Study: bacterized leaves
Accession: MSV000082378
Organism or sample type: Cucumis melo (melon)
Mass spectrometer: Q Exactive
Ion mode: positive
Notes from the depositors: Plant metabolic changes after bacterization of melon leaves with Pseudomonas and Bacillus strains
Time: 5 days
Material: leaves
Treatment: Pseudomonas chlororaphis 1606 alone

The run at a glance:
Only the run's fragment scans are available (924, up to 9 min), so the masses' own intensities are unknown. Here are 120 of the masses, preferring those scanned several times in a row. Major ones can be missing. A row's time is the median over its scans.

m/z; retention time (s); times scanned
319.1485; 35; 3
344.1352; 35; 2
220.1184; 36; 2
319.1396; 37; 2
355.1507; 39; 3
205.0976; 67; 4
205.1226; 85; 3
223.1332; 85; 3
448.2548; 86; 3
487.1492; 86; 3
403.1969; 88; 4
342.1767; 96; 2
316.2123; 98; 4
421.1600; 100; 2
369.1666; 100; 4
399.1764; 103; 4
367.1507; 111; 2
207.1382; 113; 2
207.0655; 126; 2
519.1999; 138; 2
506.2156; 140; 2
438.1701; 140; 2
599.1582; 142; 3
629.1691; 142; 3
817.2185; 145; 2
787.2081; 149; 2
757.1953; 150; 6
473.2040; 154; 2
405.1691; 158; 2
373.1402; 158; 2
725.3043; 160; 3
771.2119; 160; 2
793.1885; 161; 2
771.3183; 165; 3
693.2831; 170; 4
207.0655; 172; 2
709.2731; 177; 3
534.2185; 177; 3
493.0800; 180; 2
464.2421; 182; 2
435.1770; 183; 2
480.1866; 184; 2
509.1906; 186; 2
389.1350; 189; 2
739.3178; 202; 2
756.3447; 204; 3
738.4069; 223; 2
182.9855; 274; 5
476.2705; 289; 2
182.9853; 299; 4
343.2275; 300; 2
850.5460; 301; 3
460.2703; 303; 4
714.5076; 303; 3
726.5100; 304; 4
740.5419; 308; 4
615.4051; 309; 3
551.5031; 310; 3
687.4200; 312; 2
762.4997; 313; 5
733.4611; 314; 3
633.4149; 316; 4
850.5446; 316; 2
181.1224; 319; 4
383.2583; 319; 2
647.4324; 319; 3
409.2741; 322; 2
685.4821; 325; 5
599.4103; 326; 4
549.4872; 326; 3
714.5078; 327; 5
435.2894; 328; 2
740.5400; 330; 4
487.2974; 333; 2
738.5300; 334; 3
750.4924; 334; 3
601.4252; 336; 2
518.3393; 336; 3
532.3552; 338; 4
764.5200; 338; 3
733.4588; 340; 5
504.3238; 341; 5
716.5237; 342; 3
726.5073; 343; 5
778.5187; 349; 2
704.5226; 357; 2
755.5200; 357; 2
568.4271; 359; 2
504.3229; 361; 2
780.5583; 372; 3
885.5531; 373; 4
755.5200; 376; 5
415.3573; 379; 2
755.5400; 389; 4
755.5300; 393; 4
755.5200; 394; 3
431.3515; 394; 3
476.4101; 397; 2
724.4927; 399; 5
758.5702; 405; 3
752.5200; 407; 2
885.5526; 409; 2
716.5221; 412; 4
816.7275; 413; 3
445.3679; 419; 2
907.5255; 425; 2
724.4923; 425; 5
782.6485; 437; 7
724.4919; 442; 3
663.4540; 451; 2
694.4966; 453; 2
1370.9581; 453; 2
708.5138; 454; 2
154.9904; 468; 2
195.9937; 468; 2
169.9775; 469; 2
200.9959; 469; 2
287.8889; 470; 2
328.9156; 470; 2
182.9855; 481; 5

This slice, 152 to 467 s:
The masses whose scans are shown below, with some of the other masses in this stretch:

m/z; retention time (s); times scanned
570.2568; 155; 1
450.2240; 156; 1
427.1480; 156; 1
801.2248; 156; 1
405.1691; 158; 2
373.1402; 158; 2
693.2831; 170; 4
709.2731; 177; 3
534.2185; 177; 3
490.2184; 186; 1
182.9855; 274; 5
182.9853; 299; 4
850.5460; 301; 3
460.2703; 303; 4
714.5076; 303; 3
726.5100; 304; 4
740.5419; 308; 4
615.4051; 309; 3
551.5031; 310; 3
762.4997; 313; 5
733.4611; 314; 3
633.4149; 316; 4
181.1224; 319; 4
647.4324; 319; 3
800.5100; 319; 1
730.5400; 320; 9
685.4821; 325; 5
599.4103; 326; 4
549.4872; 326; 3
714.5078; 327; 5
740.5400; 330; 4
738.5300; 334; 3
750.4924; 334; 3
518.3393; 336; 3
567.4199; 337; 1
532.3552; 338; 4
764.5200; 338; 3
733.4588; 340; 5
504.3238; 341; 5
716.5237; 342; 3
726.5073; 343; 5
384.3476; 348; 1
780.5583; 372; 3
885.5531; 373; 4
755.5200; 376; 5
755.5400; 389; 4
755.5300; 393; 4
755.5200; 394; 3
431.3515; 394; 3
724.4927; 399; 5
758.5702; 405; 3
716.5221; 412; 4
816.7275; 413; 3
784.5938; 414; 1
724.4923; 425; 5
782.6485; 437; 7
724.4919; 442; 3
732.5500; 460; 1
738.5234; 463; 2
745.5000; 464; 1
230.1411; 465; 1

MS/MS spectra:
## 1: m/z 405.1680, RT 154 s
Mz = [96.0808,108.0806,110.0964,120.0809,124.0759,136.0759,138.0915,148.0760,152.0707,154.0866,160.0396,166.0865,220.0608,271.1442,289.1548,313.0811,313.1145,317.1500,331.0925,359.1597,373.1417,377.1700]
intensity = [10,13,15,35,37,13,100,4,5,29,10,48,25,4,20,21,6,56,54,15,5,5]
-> Small ions: 154.0866 C8H12NO2+, 152.0707 C8H10NO2+, 138.0915 C8H12NO+, 136.0759 C8H10NO+, 124.0759 C7H10NO+, 120.0809 C8H10N+, 110.0964 C7H12N+, 108.0806 C7H10N+, 96.0808 C6H10N+. Ranked ion formulas (unconfirmed): C20H25N2O7+, score 0.30. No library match.

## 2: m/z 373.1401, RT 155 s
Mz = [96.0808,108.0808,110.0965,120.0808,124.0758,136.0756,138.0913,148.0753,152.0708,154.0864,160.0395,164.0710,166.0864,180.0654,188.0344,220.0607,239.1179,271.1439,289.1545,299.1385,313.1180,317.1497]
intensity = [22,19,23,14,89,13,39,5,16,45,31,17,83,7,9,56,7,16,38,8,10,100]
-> Reads as metal adduct ion.

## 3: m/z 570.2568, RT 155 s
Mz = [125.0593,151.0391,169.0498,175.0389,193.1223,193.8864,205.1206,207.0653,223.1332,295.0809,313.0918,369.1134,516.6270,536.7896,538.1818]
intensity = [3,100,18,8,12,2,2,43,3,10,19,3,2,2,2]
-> Likely formula C27H36O12 ([M+NH4]+, ion C27H40NO12+). This scan alone may not settle the call.
Peaks: m/z 151.0391 C8H7O3+; m/z 169.0498 C8H9O4+; m/z 175.0389 C10H7O3+; m/z 193.1223 C12H17O2+; m/z 207.0653 C11H11O4+; m/z 295.0809 C14H15O7+; m/z 313.0918 C14H17O8+
Ranked candidates for C27H36O12 [M+NH4]+: COc1cc(C(=O)OCC2OC(OC(C)C=CC3(O)C4(C)COC3(C)CC(=O)C4)C(O)C(O)C2O)ccc1O (in silico): 0.16; other: 0.84

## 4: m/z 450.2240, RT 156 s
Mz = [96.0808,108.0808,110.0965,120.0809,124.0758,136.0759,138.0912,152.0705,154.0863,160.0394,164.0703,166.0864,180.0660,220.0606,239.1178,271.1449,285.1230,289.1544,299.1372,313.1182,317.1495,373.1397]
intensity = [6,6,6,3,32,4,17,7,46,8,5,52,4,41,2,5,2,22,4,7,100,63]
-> Tentative composition C22H32N3O7+.
Peaks: m/z 96.0808 C6H10N+; m/z 108.0808 C7H10N+; m/z 110.0965 C7H12N+; m/z 124.0758 C7H10NO+; m/z 138.0912 C8H12NO+; m/z 152.0705 C8H10NO2+; m/z 154.0863 C8H12NO2+; m/z 160.0394 C9H6NO2+; m/z 164.0703 C9H10NO2+; m/z 166.0864 C9H12NO2+; m/z 180.0660 C9H10NO3+; m/z 220.0606 C11H10NO4+; m/z 271.1449 C16H19N2O2+ (C6H13NO5 lost); m/z 289.1544 C16H21N2O3+ (C6H11NO4 lost); m/z 317.1495 C17H21N2O4+ (C5H11NO3 lost); m/z 373.1397 C19H21N2O6+

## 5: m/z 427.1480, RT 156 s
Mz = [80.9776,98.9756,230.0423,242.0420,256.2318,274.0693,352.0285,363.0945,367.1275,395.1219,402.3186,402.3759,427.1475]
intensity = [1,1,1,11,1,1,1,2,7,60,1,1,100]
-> Precursor loses CH4O to 395.1219, C2H4O2 to 367.1275. Ranked ion formulas (unconfirmed): C20H24N2NaO7+, score 0.54. Top candidate: [M+Na]+ of C20H24N2O7. Under C20H24N2NaO7+: peaks explained: 395.1219 C19H20N2NaO6+, 242.0420 C11H9NNaO4+. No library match.

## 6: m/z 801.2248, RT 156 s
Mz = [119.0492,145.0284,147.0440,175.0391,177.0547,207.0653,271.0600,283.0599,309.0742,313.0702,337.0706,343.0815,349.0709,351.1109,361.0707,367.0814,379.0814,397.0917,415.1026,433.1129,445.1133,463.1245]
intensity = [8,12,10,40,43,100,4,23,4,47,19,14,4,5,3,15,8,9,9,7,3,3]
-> [M+H]+ of C38H40O19; a weak lead is 6'''-O-Sinapoylsaponarin, COc1cc(C=CC(=O)OCC2OC(Oc3cc4oc(-c5ccc(O)cc5)cc(=O)c4c(O)c3C3OC(CO)C(O)C(O)C3O)C(O)C(O)C2O)cc(OC)c1O or something close to it.
Peaks: m/z 119.0492 C8H7O+; m/z 145.0284 C9H5O2+; m/z 147.0440 C9H7O2+; m/z 175.0391 C10H7O3+; m/z 177.0547 C10H9O3+; m/z 207.0653 C11H11O4+; m/z 283.0599 C16H11O5+; m/z 313.0702 C17H13O6+; m/z 337.0706 C19H13O6+; m/z 343.0815 C18H15O7+; m/z 367.0814 C20H15O7+; m/z 379.0814 C21H15O7+; m/z 397.0917 C21H17O8+; m/z 415.1026 C21H19O9+; m/z 433.1129 C21H21O10+
Ranked candidates for C38H40O19 [M+H]+: 6'''-O-Sinapoylsaponarin, COc1cc(C=CC(=O)OCC2OC(Oc3cc4oc(-c5ccc(O)cc5)cc(=O)c4c(O)c3C3OC(CO)C(O)C(O)C3O)C(O)C(O)C2O)cc(OC)c1O: 0.15; 2''-O-(6-sinapoylglucosyl)isovitexin, COc1cc(C=CC(=O)OCC2OC(OC3C(c4c(O)cc5oc(-c6ccc(O)cc6)cc(=O)c5c4O)OC(CO)C(O)C3O)C(O)C(O)C2O)cc(OC)c1O: 0.09; other: 0.76

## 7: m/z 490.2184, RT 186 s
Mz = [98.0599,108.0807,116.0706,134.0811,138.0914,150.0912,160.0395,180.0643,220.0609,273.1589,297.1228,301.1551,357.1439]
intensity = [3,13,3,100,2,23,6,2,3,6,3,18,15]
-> Small ions: 134.0811 C5H12NO3+, 108.0807 C7H10N+. Ranked ion formulas (unconfirmed): C24H32N3O8+, score 0.45. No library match.

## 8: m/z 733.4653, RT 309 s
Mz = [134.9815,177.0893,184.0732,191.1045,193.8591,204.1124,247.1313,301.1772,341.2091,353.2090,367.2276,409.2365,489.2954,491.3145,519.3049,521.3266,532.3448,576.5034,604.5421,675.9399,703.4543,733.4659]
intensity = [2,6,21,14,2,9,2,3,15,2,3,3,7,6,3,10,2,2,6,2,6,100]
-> Precursor loses CH2O to 703.4543. Formula: undetermined. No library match.

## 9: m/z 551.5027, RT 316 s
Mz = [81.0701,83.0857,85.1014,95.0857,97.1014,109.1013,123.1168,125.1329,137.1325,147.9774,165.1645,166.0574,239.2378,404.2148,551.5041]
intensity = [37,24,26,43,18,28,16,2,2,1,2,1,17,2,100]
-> Composition C35H67O4+; not identified further.
Peaks: m/z 81.0701 C6H9+; m/z 83.0857 C6H11+; m/z 85.1014 C6H13+; m/z 95.0857 C7H11+; m/z 97.1014 C7H13+; m/z 109.1013 C8H13+; m/z 123.1168 C9H15+; m/z 125.1329 C9H17+; m/z 137.1325 C10H17+; m/z 239.2378 C16H31O+; m/z 551.5041 C35H67O4+ (precursor)

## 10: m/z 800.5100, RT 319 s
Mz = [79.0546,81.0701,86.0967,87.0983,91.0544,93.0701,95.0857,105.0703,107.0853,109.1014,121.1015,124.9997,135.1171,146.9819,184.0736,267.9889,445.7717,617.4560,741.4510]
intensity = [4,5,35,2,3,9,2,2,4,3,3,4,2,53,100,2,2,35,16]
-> Small ions: 93.0701 C7H9+, 86.0967 C5H12N+. Formula: undetermined. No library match.

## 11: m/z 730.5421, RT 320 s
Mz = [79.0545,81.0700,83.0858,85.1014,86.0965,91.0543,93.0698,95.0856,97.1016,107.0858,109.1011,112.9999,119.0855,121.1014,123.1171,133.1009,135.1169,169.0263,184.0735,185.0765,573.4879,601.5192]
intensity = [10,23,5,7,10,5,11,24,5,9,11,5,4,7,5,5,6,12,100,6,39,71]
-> Fragments are those of a phosphatidylcholine. Mass fits PC 32:2, C40H76NO8P, as [M+H]+.
Peaks: m/z 79.0545 C6H7+; m/z 81.0700 C6H9+; m/z 83.0858 C6H11+; m/z 85.1014 C6H13+; m/z 86.0965 C5H12N+; m/z 91.0543 C7H7+; m/z 93.0698 C7H9+; m/z 95.0856 C7H11+; m/z 97.1016 C7H13+; m/z 107.0858 C8H11+; m/z 109.1011 C8H13+; m/z 112.9999 CH6O4P+; m/z 119.0855 C9H11+; m/z 121.1014 C9H13+; m/z 123.1171 C9H15+; m/z 133.1009 C10H13+; m/z 135.1169 C10H15+; m/z 169.0263 C4H10O5P+; m/z 184.0735 C5H15NO4P+; m/z 573.4879 C37H65O4+; m/z 601.5192 C39H69O4+

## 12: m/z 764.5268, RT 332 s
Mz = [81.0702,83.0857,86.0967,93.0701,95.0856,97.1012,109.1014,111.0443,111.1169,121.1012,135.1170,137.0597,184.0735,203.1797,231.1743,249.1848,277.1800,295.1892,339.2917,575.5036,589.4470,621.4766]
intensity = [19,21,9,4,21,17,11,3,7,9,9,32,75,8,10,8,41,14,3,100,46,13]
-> Formula only (level 4): ion C43H75NO8P+; adduct uncertain.
Peaks: m/z 81.0702 C6H9+; m/z 83.0857 C6H11+; m/z 86.0967 C5H12N+; m/z 95.0856 C7H11+; m/z 97.1012 C7H13+; m/z 109.1014 C8H13+; m/z 111.1169 C8H15+; m/z 121.1012 C9H13+; m/z 135.1170 C10H15+; m/z 137.0597 C8H9O2+; m/z 184.0735 C5H15NO4P+; m/z 203.1797 C15H23+; m/z 231.1743 C16H23O+; m/z 249.1848 C16H25O2+; m/z 277.1800 C17H25O3+; m/z 295.1892 C17H27O4+; m/z 575.5036 C37H67O4+ (C6H8NO4P lost); m/z 621.4766 C40H63NO4+•

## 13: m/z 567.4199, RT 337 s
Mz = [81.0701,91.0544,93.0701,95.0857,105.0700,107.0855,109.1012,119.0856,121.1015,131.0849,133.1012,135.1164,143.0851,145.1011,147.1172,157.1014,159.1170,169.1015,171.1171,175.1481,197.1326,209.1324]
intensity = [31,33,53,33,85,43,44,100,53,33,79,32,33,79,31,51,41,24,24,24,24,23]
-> Composition C40H55O2+; not identified further. Class: Prenol lipids.
Peaks: m/z 81.0701 C6H9+; m/z 91.0544 C7H7+; m/z 93.0701 C7H9+; m/z 95.0857 C7H11+; m/z 105.0700 C8H9+; m/z 107.0855 C8H11+; m/z 109.1012 C8H13+; m/z 119.0856 C9H11+; m/z 121.1015 C9H13+; m/z 131.0849 C10H11+; m/z 133.1012 C10H13+; m/z 135.1164 C10H15+; m/z 143.0851 C11H11+; m/z 145.1011 C11H13+; m/z 147.1172 C11H15+; m/z 157.1014 C12H13+; m/z 159.1170 C12H15+; m/z 169.1015 C13H13+; m/z 171.1171 C13H15+; m/z 175.1481 C13H19+; m/z 197.1326 C15H17+; m/z 209.1324 C16H17+

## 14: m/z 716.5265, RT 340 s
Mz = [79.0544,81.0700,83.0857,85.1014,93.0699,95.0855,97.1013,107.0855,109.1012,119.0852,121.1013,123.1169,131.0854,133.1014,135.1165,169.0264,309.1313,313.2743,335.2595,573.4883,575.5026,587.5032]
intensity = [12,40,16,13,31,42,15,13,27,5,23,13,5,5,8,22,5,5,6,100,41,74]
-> PE 34:2, C39H74NO8P, [M+H]+; phosphatidylethanolamine by its class-specific fragments.
Peaks: m/z 79.0544 C6H7+; m/z 81.0700 C6H9+; m/z 83.0857 C6H11+; m/z 85.1014 C6H13+; m/z 93.0699 C7H9+; m/z 95.0855 C7H11+; m/z 97.1013 C7H13+; m/z 107.0855 C8H11+; m/z 109.1012 C8H13+; m/z 119.0852 C9H11+; m/z 121.1013 C9H13+; m/z 123.1169 C9H15+; m/z 131.0854 C10H11+; m/z 133.1014 C10H13+; m/z 135.1165 C10H15+; m/z 169.0264 C4H10O5P+; m/z 313.2743 C19H37O3+; m/z 335.2595 C21H35O3+; m/z 573.4883 C37H65O4+; m/z 575.5026 C37H67O4+ (C2H8NO4P lost); m/z 587.5032 C38H67O4+

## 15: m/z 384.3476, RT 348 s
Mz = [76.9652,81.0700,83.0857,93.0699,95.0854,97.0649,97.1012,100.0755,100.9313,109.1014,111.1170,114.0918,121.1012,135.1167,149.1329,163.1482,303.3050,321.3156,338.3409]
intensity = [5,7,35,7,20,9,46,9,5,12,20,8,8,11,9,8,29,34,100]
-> Likely formula C23H45NO3 ([M+H]+, ion C23H46NO3+).
Peaks: m/z 81.0700 C6H9+; m/z 83.0857 C6H11+; m/z 93.0699 C7H9+; m/z 95.0854 C7H11+; m/z 97.0649 C6H9O+; m/z 97.1012 C7H13+; m/z 100.0755 C5H10NO+; m/z 109.1014 C8H13+; m/z 111.1170 C8H15+; m/z 114.0918 C6H12NO+; m/z 121.1012 C9H13+; m/z 135.1167 C10H15+; m/z 149.1329 C11H17+; m/z 163.1482 C12H19+; m/z 303.3050 C22H39+; m/z 321.3156 C22H41O+ (CH5NO2 lost); m/z 338.3409 C22H44NO+ (CH2O2 lost)
Ranked candidates for C23H45NO3 [M+H]+: 23-amino-23-oxotricosanoic acid, NC(=O)CCCCCCCCCCCCCCCCCCCCCC(=O)O: 0.14; other: 0.86

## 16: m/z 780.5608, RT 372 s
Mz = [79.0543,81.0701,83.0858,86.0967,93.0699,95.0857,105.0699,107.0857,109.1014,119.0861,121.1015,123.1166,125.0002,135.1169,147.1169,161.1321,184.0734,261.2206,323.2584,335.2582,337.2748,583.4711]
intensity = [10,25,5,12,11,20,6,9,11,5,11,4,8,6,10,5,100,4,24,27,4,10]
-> Level 4: C44H78NO10+.
Peaks: m/z 79.0543 C6H7+; m/z 81.0701 C6H9+; m/z 83.0858 C6H11+; m/z 86.0967 C5H12N+; m/z 93.0699 C7H9+; m/z 95.0857 C7H11+; m/z 105.0699 C8H9+; m/z 107.0857 C8H11+; m/z 109.1014 C8H13+; m/z 119.0861 C9H11+; m/z 121.1015 C9H13+; m/z 123.1166 C9H15+; m/z 135.1169 C10H15+; m/z 147.1169 C11H15+; m/z 161.1321 C12H17+; m/z 323.2584 C20H35O3+; m/z 335.2582 C21H35O3+; m/z 583.4711 C38H63O4+ (C6H15NO6 lost)

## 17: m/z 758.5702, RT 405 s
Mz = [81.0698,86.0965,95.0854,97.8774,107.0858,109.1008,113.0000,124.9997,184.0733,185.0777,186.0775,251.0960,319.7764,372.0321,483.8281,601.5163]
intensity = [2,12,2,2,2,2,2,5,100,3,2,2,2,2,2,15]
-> PC 34:2, C42H80NO8P, [M+H]+; phosphatidylcholine by its class-specific fragments.
Peaks: m/z 86.0965 C5H12N+; m/z 124.9997 C2H6O4P+; m/z 184.0733 C5H15NO4P+

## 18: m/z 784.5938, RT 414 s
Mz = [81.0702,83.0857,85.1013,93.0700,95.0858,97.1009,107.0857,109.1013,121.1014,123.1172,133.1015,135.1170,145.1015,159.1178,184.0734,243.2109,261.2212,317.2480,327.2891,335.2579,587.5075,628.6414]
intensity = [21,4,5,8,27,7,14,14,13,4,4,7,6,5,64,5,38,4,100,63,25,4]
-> The ion is best explained as C44H82NO10+.
Peaks: m/z 81.0702 C6H9+; m/z 83.0857 C6H11+; m/z 85.1013 C6H13+; m/z 93.0700 C7H9+; m/z 95.0858 C7H11+; m/z 97.1009 C7H13+; m/z 107.0857 C8H11+; m/z 109.1013 C8H13+; m/z 121.1014 C9H13+; m/z 123.1172 C9H15+; m/z 133.1015 C10H13+; m/z 135.1170 C10H15+; m/z 145.1015 C11H13+; m/z 159.1178 C12H15+; m/z 243.2109 C18H27+; m/z 261.2212 C18H29O+; m/z 317.2480 C21H33O2+; m/z 327.2891 C20H39O3+; m/z 335.2579 C21H35O3+; m/z 587.5075 C41H65NO+•

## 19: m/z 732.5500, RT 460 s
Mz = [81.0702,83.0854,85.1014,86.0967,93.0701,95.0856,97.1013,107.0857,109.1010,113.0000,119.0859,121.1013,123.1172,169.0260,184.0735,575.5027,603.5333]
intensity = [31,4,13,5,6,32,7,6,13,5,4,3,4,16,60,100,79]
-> Composition C40H79NO8P+; not identified further.
Peaks: m/z 81.0702 C6H9+; m/z 83.0854 C6H11+; m/z 85.1014 C6H13+; m/z 93.0701 C7H9+; m/z 95.0856 C7H11+; m/z 97.1013 C7H13+; m/z 107.0857 C8H11+; m/z 109.1010 C8H13+; m/z 113.0000 CH6O4P+; m/z 169.0260 C4H10O5P+; m/z 184.0735 C5H15NO4P+; m/z 575.5027 C37H67O4+; m/z 603.5333 C39H71O4+

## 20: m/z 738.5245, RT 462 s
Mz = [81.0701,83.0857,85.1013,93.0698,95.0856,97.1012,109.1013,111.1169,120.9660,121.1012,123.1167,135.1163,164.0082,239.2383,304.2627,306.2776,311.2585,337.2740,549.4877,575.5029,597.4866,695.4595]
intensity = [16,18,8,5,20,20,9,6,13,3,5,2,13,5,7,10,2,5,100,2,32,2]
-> PG 32:1, C38H73O10P, [M+NH4]+; phosphatidylglycerol (or its isomer BMP) by its class-specific fragments.
Peaks: m/z 81.0701 C6H9+; m/z 83.0857 C6H11+; m/z 85.1013 C6H13+; m/z 93.0698 C7H9+; m/z 95.0856 C7H11+; m/z 97.1012 C7H13+; m/z 109.1013 C8H13+; m/z 111.1169 C8H15+; m/z 123.1167 C9H15+; m/z 304.2627 C20H34NO+; m/z 337.2740 C21H37O3+; m/z 549.4877 C35H65O4+; m/z 597.4866 C32H70O7P+ (C6H7NO3 lost)

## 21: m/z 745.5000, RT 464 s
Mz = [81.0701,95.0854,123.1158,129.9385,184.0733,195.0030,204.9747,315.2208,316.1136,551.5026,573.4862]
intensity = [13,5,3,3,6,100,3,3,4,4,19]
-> Likely formula C38H75O10P ([M+Na]+, ion C38H75NaO10P+). Class: Glycerophospholipids.
Peaks: m/z 81.0701 C6H9+; m/z 95.0854 C7H11+; m/z 195.0030 C3H9NaO6P+

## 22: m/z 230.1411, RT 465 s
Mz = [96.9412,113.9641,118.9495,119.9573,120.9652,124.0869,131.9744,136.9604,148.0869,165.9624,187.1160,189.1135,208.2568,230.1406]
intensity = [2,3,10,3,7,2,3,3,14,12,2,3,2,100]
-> Tentative composition C12H16N5+. This spectrum alone may not be enough to confirm it.

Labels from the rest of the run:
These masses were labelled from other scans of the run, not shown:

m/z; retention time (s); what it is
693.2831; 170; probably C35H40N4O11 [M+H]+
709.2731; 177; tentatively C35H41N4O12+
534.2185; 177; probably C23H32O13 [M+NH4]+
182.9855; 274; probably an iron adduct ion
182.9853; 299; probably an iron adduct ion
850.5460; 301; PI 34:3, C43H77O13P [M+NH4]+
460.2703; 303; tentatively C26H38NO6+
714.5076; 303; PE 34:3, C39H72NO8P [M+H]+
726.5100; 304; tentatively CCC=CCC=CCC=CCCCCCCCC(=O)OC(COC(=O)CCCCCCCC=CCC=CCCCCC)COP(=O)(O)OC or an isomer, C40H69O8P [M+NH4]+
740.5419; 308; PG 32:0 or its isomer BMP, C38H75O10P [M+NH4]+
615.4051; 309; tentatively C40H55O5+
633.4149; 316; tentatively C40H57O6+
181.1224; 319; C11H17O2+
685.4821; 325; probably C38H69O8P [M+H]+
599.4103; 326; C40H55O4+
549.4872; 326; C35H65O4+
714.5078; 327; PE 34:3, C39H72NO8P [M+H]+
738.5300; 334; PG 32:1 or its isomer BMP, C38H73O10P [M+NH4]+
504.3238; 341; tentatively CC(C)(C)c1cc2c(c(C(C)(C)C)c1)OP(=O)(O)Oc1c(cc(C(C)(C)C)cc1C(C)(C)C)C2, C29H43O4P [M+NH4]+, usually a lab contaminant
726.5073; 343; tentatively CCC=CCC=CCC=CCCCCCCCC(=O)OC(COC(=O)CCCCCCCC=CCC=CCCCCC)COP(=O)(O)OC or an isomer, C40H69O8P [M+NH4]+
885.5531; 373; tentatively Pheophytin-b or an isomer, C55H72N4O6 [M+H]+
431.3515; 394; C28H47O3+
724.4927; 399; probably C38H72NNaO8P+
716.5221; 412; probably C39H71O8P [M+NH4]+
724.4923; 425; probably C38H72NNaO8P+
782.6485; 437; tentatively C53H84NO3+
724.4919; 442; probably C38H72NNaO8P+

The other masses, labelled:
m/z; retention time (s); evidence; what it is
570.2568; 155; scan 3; probably C27H36O12 [M+NH4]+
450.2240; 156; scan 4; tentatively C22H32N3O7+
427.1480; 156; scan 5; unknown
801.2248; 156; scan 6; tentatively 6'''-O-Sinapoylsaponarin or an isomer, C38H40O19 [M+H]+
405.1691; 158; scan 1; unknown
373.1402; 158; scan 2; probably a metal adduct ion
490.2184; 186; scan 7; unknown
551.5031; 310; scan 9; C35H67O4+
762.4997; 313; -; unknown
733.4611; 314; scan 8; unknown
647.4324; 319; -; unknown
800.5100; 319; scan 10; unknown
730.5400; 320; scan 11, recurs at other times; PC 32:2, C40H76NO8P [M+H]+ (perhaps background, or a peak's tail)
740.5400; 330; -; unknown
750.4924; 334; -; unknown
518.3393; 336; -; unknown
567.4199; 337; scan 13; C40H55O2+
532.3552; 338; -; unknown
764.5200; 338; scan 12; C43H75NO8P+
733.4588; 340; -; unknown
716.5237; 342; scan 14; PE 34:2, C39H74NO8P [M+H]+
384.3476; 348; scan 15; probably C23H45NO3 [M+H]+
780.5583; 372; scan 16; C44H78NO10+
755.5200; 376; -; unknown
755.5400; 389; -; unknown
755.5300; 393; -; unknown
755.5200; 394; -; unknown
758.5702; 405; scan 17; PC 34:2, C42H80NO8P [M+H]+
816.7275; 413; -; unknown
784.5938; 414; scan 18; C44H82NO10+
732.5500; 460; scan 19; C40H79NO8P+
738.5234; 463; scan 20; PG 32:1 or its isomer BMP, C38H73O10P [M+NH4]+
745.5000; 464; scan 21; probably C38H75O10P [M+Na]+
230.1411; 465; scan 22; tentatively C12H16N5+